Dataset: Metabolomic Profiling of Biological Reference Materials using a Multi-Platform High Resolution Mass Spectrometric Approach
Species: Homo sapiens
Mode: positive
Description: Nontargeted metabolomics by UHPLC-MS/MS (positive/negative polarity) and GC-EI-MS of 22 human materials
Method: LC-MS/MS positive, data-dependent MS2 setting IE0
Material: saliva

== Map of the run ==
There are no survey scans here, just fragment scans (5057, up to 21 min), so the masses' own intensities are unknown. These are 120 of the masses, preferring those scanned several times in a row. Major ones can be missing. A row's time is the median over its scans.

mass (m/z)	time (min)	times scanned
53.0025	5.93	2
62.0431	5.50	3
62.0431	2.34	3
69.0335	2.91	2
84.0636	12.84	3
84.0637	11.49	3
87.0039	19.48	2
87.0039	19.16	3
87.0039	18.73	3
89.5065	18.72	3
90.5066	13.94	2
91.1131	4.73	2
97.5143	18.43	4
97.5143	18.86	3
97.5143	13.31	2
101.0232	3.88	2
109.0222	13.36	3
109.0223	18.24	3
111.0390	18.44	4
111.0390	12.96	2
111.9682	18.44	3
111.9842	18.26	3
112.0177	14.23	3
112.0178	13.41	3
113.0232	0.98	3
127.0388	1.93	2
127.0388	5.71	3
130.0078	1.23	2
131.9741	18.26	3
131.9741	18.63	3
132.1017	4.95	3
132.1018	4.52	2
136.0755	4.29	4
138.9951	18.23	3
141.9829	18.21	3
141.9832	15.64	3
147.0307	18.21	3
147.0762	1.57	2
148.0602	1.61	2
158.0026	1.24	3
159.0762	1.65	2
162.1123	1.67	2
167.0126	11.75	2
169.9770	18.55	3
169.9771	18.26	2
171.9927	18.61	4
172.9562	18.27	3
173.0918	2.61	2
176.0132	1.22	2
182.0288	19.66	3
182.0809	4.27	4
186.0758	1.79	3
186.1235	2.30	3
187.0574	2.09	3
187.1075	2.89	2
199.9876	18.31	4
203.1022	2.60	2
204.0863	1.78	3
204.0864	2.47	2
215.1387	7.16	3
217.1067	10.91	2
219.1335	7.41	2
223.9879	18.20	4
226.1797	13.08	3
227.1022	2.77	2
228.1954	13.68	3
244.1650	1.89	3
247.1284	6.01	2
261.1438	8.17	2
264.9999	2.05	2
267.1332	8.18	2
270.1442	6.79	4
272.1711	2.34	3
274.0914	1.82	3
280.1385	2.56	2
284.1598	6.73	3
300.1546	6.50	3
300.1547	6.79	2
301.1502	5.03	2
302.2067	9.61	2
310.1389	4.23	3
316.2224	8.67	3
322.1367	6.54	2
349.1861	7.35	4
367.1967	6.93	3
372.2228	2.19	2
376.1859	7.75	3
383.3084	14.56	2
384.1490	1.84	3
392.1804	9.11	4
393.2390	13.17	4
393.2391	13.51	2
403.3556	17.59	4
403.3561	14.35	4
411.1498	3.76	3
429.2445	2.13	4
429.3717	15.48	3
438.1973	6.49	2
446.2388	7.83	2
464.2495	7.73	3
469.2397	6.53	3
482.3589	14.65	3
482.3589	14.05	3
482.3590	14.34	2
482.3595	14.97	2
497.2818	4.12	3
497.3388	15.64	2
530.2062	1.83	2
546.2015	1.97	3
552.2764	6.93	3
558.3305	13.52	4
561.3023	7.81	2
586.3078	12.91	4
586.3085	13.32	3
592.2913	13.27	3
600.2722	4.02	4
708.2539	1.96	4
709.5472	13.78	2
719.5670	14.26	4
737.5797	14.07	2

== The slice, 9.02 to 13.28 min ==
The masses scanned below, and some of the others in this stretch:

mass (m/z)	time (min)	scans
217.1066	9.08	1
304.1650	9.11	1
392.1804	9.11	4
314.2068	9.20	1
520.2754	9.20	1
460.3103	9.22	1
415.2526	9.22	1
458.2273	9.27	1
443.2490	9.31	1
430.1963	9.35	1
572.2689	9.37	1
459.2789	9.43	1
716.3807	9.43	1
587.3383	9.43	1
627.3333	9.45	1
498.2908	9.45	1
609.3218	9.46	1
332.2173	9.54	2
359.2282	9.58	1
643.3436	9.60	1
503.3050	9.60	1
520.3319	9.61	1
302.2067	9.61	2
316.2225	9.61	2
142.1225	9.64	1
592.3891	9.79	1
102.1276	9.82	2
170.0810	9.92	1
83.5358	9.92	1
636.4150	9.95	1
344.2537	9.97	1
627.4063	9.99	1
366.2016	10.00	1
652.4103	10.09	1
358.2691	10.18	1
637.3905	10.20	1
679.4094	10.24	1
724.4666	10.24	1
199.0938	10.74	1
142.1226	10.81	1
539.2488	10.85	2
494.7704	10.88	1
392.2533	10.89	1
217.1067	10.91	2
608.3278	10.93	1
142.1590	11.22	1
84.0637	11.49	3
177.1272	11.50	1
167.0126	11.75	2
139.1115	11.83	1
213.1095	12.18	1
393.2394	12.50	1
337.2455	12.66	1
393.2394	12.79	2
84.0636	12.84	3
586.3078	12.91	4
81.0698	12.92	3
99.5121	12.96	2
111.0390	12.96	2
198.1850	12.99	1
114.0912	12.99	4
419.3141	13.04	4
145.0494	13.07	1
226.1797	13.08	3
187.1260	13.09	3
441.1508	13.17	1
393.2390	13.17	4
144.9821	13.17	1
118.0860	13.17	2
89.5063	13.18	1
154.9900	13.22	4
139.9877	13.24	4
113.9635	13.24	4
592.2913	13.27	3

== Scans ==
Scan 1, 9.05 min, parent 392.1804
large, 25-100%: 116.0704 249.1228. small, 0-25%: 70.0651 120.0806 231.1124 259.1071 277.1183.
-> Tentatively Glu-Phe-Pro, NC(CCC(=O)O)C(=O)NC(Cc1ccccc1)C(=O)N1CCCC1C(=O)O or a related isomer (C19H25N3O6, [M+H]+). Confidence 0.70. Likely class: Carboxylic acids and derivatives.
Annotated peaks: 70.0651: C4H8N+; 116.0704: C5H10NO2+; 120.0806: C8H10N+; 231.1124: C13H15N2O2+; 249.1228: C13H17N2O3+; 259.1071: C14H15N2O3+; 277.1183: C14H17N2O4+

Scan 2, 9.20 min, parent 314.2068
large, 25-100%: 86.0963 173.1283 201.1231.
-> Best ion formula, uncertain: C15H28N3O4+. Confidence 0.68.
Annotated peaks: 86.0963: C5H12N+; 173.1283: C8H17N2O2+; 201.1231: C9H17N2O3+

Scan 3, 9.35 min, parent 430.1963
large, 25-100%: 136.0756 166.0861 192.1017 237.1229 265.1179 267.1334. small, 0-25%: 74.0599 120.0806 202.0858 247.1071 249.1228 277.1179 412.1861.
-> Likely Tyr-Thr-Phe, CC(O)C(NC(=O)C(N)Cc1ccc(O)cc1)C(=O)NC(Cc1ccccc1)C(=O)O or a close isomer (C22H27N3O6, [M+H]+). Confidence 0.75. Likely class: Carboxylic acids and derivatives.
Annotated peaks: 74.0599: C3H8NO+; 120.0806: C8H10N+; 136.0756: C8H10NO+; 166.0861: C9H12NO2+; 192.1017: C11H14NO2+; 202.0858: C12H12NO2+; 237.1229: C12H17N2O3+; 247.1071: C13H15N2O3+; 249.1228: C13H17N2O3+; 265.1179: C13H17N2O4+; 267.1334: C13H19N2O4+; 277.1179: C14H17N2O4+; 412.1861: C22H26N3O5+

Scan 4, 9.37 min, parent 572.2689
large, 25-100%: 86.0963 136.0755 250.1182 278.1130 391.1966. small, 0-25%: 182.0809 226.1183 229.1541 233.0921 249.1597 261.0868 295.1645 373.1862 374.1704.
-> Small ions: 136.0755 C8H10NO+, 86.0963 C5H12N+. Often a marker: 136.0755 (tyrosine immonium), 86.0963 (leucine or isoleucine immonium); isomers are possible. No formula scored well. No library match.

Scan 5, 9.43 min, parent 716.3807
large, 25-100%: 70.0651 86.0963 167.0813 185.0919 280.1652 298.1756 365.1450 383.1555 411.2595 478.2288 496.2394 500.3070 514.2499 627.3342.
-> Likely formula C31H53N7O12 ([M+H]+, ion C31H54N7O12+). Confidence 0.81.
Annotated peaks: 70.0651: C4H8N+; 86.0963: C5H12N+; 167.0813: C8H11N2O2+; 185.0919: C8H13N2O3+; 280.1652: C14H22N3O3+; 298.1756: C14H24N3O4+; 514.2499: C22H36N5O9+; 627.3342: C28H47N6O10+

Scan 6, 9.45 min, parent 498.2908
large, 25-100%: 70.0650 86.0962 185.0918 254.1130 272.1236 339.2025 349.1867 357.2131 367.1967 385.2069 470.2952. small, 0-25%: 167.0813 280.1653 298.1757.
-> Best ion formula, uncertain: C23H40N5O7+. Confidence 0.89.
Annotated peaks: 70.0650: C4H8N+; 86.0962: C5H12N+; 167.0813: C8H11N2O2+; 185.0918: C8H13N2O3+; 254.1130: C11H16N3O4+; 272.1236: C11H18N3O5+; 280.1653: C14H22N3O3+; 298.1757: C14H24N3O4+; 339.2025: C16H27N4O4+; 349.1867: C17H25N4O4+; 357.2131: C16H29N4O5+; 367.1967: C17H27N4O5+; 385.2069: C17H29N4O6+; 470.2952: C22H40N5O6+

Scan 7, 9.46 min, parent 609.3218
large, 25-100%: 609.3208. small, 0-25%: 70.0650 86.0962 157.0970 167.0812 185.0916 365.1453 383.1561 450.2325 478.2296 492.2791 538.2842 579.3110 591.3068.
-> Likely formula C26H46N6O9 ([M+Na]+, ion C26H46N6NaO9+). Confidence 0.89. Likely class: Polypeptides. This ion alone may not settle the call.
Annotated peaks: 70.0650: C4H8N+; 86.0962: C5H12N+; 157.0970: C7H13N2O2+; 167.0812: C8H11N2O2+; 185.0916: C8H13N2O3+; 365.1453: C16H21N4O6+; 383.1561: C16H23N4O7+; 450.2325: C19H33N5NaO6+; 492.2791: C22H39N5NaO6+; 538.2842: C23H41N5NaO8+; 579.3110: C25H44N6NaO8+; 609.3208: C26H46N6NaO9+ precursor

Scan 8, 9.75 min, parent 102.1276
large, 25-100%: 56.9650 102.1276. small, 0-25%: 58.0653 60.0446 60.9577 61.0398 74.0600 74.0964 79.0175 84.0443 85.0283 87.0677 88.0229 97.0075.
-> Best ion formula, uncertain: C6H16N+.

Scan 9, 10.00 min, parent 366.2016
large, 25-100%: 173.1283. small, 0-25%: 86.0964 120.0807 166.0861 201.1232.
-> Tentatively Ser-Leu-Phe, CC(C)CC(NC(=O)C(N)CO)C(=O)NC(Cc1ccccc1)C(=O)O or a related isomer (C18H27N3O5, [M+H]+). Confidence 0.53. Likely class: Polypeptides.
Chance of each structure for C18H27N3O5 [M+H]+: Ser-Leu-Phe, CC(C)CC(NC(=O)C(N)CO)C(=O)NC(Cc1ccccc1)C(=O)O (26%); Ser-Ile-Phe, CCC(C)C(NC(=O)C(N)CO)C(=O)NC(Cc1ccccc1)C(=O)O (7%); other (67%)
Annotated peaks: 86.0964: C5H12N+; 120.0807: C8H10N+; 166.0861: C9H12NO2+; 173.1283: C8H17N2O2+; 201.1232: C9H17N2O3+

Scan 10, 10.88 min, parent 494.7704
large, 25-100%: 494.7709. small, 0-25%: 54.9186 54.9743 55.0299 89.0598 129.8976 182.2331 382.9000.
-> Reads as inorganic or metal-containing ion. Confidence 0.65.

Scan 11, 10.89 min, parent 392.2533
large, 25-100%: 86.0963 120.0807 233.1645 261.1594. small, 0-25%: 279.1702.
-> Tentatively Phe-Leu-Leu, CC(C)CC(NC(=O)C(CC(C)C)NC(=O)C(N)Cc1ccccc1)C(=O)O or a related isomer (C21H33N3O4, [M+H]+). Confidence 0.52. Likely class: Polypeptides.
Chance of each structure for C21H33N3O4 [M+H]+: Phe-Leu-Leu, CC(C)CC(NC(=O)C(CC(C)C)NC(=O)C(N)Cc1ccccc1)C(=O)O (34%); Phe-Leu-Ile, CCC(C)C(NC(=O)C(CC(C)C)NC(=O)C(N)Cc1ccccc1)C(=O)O (14%); Phe-Ile-Leu, CCC(C)C(NC(=O)C(N)Cc1ccccc1)C(=O)NC(CC(C)C)C(=O)O (8%); Phe-Ile-Ile, CCC(C)C(NC(=O)C(NC(=O)C(N)Cc1ccccc1)C(C)CC)C(=O)O (5%); other (39%)
Annotated peaks: 86.0963: C5H12N+; 120.0807: C8H10N+; 233.1645: C14H21N2O+; 261.1594: C15H21N2O2+; 279.1702: C15H23N2O3+

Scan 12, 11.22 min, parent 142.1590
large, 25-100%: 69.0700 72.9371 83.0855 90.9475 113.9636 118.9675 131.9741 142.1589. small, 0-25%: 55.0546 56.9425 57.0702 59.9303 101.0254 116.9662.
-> Best ion formula, uncertain: C9H20N+. The call may need more than this one scan. Much of the strong signal is not assigned to this ion.

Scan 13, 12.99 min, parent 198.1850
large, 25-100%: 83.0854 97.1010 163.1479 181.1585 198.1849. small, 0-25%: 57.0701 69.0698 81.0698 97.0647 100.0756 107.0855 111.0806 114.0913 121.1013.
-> The ion is C12H24NO+. Confidence 1.00.
Annotated peaks: 57.0701: C4H9+; 69.0698: C5H9+; 81.0698: C6H9+; 83.0854: C6H11+; 97.0647: C6H9O+; 97.1010: C7H13+; 100.0756: C5H10NO+; 107.0855: C8H11+; 111.0806: C7H11O+; 114.0913: C6H12NO+; 121.1013: C9H13+; 163.1479: C12H19+; 181.1585: C12H21O+; 198.1849: C12H24NO+ precursor

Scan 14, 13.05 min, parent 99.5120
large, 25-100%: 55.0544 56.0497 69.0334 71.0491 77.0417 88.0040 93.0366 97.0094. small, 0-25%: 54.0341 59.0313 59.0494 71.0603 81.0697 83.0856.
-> No formula scored well. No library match.

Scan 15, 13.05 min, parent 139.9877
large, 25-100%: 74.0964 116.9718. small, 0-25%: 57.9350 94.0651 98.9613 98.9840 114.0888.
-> Reads as inorganic or metal-containing ion. Confidence 0.80.

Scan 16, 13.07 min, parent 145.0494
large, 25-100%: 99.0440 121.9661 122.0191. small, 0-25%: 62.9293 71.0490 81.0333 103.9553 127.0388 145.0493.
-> The ion is C6H9O4+. Possibly formed in the source. Much of the strong signal is not assigned to this ion.

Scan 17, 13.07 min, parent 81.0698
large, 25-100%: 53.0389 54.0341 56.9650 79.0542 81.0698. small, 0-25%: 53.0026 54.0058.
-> The ion is C6H9+. Possibly formed in the source.

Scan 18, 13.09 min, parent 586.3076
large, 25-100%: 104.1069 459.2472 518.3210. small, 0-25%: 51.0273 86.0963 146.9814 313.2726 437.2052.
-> Small ions: 104.1069 C5H14NO+, 86.0963 C5H12N+. Often a marker: 104.1069 (choline); isomers are possible. No formula scored well. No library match.

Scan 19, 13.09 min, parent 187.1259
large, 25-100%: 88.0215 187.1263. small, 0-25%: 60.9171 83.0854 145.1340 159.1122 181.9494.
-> Likely 3-cyclohexyl-1,1-dimethylthiourea, CN(C)C(=S)NC1CCCCC1 (C9H18N2S, [M+H]+). Confidence 0.75.
Chance of each structure for C9H18N2S [M+H]+: 3-cyclohexyl-1,1-dimethylthiourea, CN(C)C(=S)NC1CCCCC1 (75%); other (25%)
Annotated peaks: 83.0854: C6H11+ from *C1CCCCC1; 88.0215: C3H6NS+; 187.1263: C9H19N2S+ precursor

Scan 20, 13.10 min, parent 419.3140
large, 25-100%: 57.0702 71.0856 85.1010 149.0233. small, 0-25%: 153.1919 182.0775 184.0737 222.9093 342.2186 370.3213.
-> Likely formula C26H42O4 ([M+H]+, ion C26H43O4+). Confidence 0.95. Likely class: Benzene and substituted derivatives.
Annotated peaks: 57.0702: C4H9+; 71.0856: C5H11+; 85.1010: C6H13+; 149.0233: C8H5O3+

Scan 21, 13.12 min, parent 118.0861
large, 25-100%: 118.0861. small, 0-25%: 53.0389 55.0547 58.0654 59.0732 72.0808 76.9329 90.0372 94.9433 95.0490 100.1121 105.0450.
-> The ion is C5H12NO2+.

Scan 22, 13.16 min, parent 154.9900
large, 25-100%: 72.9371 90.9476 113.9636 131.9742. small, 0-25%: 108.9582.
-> Reads as inorganic or metal-containing ion. Confidence 0.80.

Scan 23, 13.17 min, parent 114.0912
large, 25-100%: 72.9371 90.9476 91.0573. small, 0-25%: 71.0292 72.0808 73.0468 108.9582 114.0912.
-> The ion is C6H12NO+. This ion alone may not settle the call. Much of the strong signal is not assigned to this ion.

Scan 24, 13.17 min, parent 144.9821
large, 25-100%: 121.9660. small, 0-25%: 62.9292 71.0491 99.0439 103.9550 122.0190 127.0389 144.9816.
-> Reads as inorganic or metal-containing ion. This scan alone may not settle the call. Confidence 0.78.

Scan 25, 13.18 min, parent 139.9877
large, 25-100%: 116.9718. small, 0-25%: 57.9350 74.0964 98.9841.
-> Reads as inorganic or metal-containing ion. Confidence 0.80.

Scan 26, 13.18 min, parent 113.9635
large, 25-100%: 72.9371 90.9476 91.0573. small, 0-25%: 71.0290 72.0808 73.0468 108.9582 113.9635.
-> Reads as iron adduct ion (FeC2H4NO+). Confidence 0.97.

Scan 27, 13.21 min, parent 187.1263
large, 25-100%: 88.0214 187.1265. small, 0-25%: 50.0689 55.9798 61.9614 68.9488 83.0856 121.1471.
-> Likely 3-cyclohexyl-1,1-dimethylthiourea, CN(C)C(=S)NC1CCCCC1 (C9H18N2S, [M+H]+). Confidence 0.74.
Chance of each structure for C9H18N2S [M+H]+: 3-cyclohexyl-1,1-dimethylthiourea, CN(C)C(=S)NC1CCCCC1 (74%); other (26%)
Annotated peaks: 83.0856: C6H11+ from *C1CCCCC1; 88.0214: C3H6NS+; 187.1265: C9H19N2S+ precursor

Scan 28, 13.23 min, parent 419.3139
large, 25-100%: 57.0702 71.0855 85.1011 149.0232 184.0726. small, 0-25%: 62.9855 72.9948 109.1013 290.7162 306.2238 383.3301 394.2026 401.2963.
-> Small ions: 109.1013 C8H13+, 85.1011 C6H13+, 71.0855 C5H11+, 57.0702 C4H9+. Tentative formulas, best first: C26H43O4+, score 0.50. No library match.

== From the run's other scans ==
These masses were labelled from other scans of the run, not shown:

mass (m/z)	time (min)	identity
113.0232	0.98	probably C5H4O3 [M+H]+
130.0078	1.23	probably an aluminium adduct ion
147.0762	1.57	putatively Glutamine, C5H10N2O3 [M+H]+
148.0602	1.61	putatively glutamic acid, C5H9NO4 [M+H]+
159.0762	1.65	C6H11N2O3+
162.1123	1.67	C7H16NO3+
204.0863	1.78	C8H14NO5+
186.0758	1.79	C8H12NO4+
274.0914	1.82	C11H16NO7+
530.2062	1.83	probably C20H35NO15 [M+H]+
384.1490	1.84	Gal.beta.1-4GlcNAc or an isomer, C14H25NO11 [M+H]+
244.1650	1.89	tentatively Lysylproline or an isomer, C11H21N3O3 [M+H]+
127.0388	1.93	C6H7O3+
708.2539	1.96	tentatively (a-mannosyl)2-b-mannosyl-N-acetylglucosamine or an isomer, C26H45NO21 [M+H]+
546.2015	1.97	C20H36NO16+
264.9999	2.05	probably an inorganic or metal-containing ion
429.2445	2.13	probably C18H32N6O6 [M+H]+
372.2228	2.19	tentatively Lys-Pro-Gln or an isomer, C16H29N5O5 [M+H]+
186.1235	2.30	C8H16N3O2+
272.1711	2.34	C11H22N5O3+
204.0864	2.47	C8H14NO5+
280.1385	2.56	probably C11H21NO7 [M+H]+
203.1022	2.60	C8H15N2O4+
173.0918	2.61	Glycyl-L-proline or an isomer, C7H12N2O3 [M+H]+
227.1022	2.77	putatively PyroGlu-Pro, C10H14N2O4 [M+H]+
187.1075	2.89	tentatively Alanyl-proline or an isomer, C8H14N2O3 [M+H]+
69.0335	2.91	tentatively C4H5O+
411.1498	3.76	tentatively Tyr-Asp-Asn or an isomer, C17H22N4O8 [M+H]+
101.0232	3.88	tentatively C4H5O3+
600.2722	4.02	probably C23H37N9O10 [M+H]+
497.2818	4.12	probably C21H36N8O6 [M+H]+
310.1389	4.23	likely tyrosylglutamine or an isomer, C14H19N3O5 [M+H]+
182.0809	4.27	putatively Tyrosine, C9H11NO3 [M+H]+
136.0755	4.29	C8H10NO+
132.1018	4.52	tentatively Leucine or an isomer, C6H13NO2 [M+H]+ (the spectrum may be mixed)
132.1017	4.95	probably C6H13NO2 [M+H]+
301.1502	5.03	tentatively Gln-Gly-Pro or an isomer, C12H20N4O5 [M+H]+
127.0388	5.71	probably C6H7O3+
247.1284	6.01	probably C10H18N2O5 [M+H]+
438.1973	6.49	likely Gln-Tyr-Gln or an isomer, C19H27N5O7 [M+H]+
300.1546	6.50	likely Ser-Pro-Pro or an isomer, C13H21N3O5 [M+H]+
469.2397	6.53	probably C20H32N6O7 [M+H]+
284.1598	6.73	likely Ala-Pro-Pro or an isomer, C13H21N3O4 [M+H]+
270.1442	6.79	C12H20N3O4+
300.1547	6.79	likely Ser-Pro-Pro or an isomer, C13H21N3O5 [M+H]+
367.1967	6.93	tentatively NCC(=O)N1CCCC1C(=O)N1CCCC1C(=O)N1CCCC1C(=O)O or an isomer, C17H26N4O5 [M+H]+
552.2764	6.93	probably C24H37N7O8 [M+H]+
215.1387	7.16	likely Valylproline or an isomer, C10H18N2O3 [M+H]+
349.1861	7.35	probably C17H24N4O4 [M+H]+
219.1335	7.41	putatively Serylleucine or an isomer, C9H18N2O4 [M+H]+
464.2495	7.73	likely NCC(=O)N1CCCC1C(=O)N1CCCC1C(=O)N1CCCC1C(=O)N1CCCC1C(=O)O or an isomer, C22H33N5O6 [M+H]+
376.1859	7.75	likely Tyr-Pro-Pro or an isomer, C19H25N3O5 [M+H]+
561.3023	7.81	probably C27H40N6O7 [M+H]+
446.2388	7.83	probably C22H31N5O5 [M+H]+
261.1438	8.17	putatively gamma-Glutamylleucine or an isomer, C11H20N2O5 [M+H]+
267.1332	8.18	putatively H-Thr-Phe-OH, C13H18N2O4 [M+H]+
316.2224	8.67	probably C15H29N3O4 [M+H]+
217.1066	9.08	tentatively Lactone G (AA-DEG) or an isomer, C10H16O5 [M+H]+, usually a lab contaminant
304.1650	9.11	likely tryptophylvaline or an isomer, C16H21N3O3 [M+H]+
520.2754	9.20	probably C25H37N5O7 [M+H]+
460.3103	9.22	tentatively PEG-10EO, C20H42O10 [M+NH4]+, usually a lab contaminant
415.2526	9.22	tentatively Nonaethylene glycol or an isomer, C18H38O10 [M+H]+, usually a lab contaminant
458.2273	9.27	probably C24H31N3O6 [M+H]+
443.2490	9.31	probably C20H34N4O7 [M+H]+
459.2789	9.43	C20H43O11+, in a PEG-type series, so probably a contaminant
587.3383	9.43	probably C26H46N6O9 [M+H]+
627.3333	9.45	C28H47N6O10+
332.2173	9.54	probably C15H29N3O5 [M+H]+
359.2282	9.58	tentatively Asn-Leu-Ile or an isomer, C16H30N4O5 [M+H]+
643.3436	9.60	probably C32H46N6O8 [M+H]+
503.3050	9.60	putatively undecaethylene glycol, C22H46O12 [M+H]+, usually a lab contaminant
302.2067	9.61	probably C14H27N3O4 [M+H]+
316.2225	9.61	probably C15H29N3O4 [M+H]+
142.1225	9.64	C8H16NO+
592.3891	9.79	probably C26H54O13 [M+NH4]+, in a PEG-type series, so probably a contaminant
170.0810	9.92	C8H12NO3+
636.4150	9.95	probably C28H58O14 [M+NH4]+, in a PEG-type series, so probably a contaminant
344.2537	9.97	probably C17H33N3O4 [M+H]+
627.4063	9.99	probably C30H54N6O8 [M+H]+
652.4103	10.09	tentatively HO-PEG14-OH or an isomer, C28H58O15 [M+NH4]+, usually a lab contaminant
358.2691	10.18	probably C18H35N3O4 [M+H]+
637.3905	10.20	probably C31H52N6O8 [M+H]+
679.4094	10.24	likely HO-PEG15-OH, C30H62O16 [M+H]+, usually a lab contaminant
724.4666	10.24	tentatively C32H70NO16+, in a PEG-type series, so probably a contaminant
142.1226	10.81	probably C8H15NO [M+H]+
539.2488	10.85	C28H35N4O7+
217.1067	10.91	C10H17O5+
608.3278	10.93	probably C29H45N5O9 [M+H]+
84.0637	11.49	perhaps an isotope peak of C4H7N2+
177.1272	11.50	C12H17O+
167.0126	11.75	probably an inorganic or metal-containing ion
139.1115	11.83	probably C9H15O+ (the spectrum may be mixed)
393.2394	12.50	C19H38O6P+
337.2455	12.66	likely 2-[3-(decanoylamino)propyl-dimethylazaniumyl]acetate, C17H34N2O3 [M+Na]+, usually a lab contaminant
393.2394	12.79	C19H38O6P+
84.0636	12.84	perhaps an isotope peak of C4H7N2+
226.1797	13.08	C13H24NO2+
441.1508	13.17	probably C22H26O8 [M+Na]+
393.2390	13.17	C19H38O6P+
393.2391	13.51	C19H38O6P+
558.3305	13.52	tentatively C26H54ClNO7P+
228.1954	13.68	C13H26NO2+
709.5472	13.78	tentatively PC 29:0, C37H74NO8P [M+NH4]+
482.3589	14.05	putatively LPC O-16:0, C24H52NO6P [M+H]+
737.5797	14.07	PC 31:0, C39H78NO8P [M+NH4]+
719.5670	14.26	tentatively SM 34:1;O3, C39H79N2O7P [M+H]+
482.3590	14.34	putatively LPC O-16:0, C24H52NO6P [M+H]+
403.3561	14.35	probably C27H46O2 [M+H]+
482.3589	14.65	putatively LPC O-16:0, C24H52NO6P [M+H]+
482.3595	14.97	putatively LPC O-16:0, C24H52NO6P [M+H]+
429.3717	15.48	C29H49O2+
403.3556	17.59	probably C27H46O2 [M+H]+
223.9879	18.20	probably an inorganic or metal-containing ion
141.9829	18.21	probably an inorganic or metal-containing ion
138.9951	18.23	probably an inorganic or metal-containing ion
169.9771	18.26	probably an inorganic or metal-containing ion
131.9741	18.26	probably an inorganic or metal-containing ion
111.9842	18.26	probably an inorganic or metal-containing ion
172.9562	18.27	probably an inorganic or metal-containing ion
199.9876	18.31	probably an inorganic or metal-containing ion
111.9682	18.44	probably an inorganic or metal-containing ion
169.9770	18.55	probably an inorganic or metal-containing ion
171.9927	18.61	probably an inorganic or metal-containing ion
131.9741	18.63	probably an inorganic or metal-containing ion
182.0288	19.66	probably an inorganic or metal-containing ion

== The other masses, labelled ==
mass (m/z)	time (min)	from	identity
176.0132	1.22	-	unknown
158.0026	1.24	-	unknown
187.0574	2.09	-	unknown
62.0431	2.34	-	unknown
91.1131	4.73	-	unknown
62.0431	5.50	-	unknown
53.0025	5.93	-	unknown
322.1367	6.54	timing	probably [M+Na]+ of the molecule that gives 300.1546 (likely Ser-Pro-Pro or an isomer)
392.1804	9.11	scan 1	tentatively Glu-Phe-Pro or an isomer, C19H25N3O6 [M+H]+
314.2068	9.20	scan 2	tentatively C15H28N3O4+
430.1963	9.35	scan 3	likely Tyr-Thr-Phe or an isomer, C22H27N3O6 [M+H]+
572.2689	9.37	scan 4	unknown
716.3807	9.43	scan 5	probably C31H53N7O12 [M+H]+
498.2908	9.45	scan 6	tentatively C23H40N5O7+
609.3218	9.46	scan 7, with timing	probably [M+Na]+ of the molecule that gives 587.3383 (C26H46N6O9)
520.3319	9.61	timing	probably [M+NH4]+ of the molecule that gives 503.3050 (putatively undecaethylene glycol), usually a lab contaminant
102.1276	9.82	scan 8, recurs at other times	tentatively C6H16N+ (perhaps background, or a peak's tail)
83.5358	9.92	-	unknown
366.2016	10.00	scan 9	tentatively Ser-Leu-Phe or an isomer, C18H27N3O5 [M+H]+
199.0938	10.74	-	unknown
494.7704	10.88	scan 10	probably an inorganic or metal-containing ion
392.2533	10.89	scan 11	tentatively Phe-Leu-Leu or an isomer, C21H33N3O4 [M+H]+
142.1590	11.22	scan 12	tentatively C9H20N+ (the spectrum may be mixed)
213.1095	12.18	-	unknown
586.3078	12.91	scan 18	unknown
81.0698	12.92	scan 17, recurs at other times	probably C6H9+ (perhaps background, or a peak's tail)
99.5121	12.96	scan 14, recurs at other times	unknown (perhaps background, or a peak's tail)
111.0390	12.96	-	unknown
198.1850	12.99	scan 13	C12H24NO+
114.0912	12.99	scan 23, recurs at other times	probably C6H12NO+ (the spectrum may be mixed) (perhaps background, or a peak's tail)
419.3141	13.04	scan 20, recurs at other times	probably C26H42O4 [M+H]+ (perhaps background, or a peak's tail)
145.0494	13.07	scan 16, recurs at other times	probably C6H9O4+ (the spectrum may be mixed) (perhaps background, or a peak's tail)
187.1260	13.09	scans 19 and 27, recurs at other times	likely 3-cyclohexyl-1,1-dimethylthiourea, C9H18N2S [M+H]+ (perhaps background, or a peak's tail)
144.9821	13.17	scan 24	probably an inorganic or metal-containing ion
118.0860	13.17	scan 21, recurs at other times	probably C5H12NO2+ (perhaps background, or a peak's tail)
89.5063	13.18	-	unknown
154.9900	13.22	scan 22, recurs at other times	probably an inorganic or metal-containing ion (perhaps background, or a peak's tail)
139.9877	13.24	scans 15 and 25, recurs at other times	probably an inorganic or metal-containing ion (perhaps background, or a peak's tail)
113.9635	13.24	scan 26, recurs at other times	probably an iron adduct ion (perhaps background, or a peak's tail)
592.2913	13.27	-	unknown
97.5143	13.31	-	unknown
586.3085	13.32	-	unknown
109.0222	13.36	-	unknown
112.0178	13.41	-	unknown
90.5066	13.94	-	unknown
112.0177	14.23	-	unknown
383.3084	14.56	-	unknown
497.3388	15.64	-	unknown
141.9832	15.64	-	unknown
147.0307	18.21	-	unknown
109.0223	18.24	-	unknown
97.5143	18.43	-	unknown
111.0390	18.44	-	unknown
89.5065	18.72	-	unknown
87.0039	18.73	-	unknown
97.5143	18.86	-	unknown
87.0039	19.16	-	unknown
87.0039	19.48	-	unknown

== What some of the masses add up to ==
- At 6.50 min, 2 masses probably come from one molecule, likely Ser-Pro-Pro or an isomer (C13H21N3O5): 300.1546 [M+H]+ and 322.1367 [M+Na]+.
- At 9.43 min, 2 masses probably come from one molecule, C26H46N6O9: 587.3383 [M+H]+ and 609.3218 [M+Na]+.
- At 9.60 min, 2 masses probably come from one molecule, putatively undecaethylene glycol (C22H46O12), usually a lab contaminant: 503.3050 [M+H]+ and 520.3319 [M+NH4]+.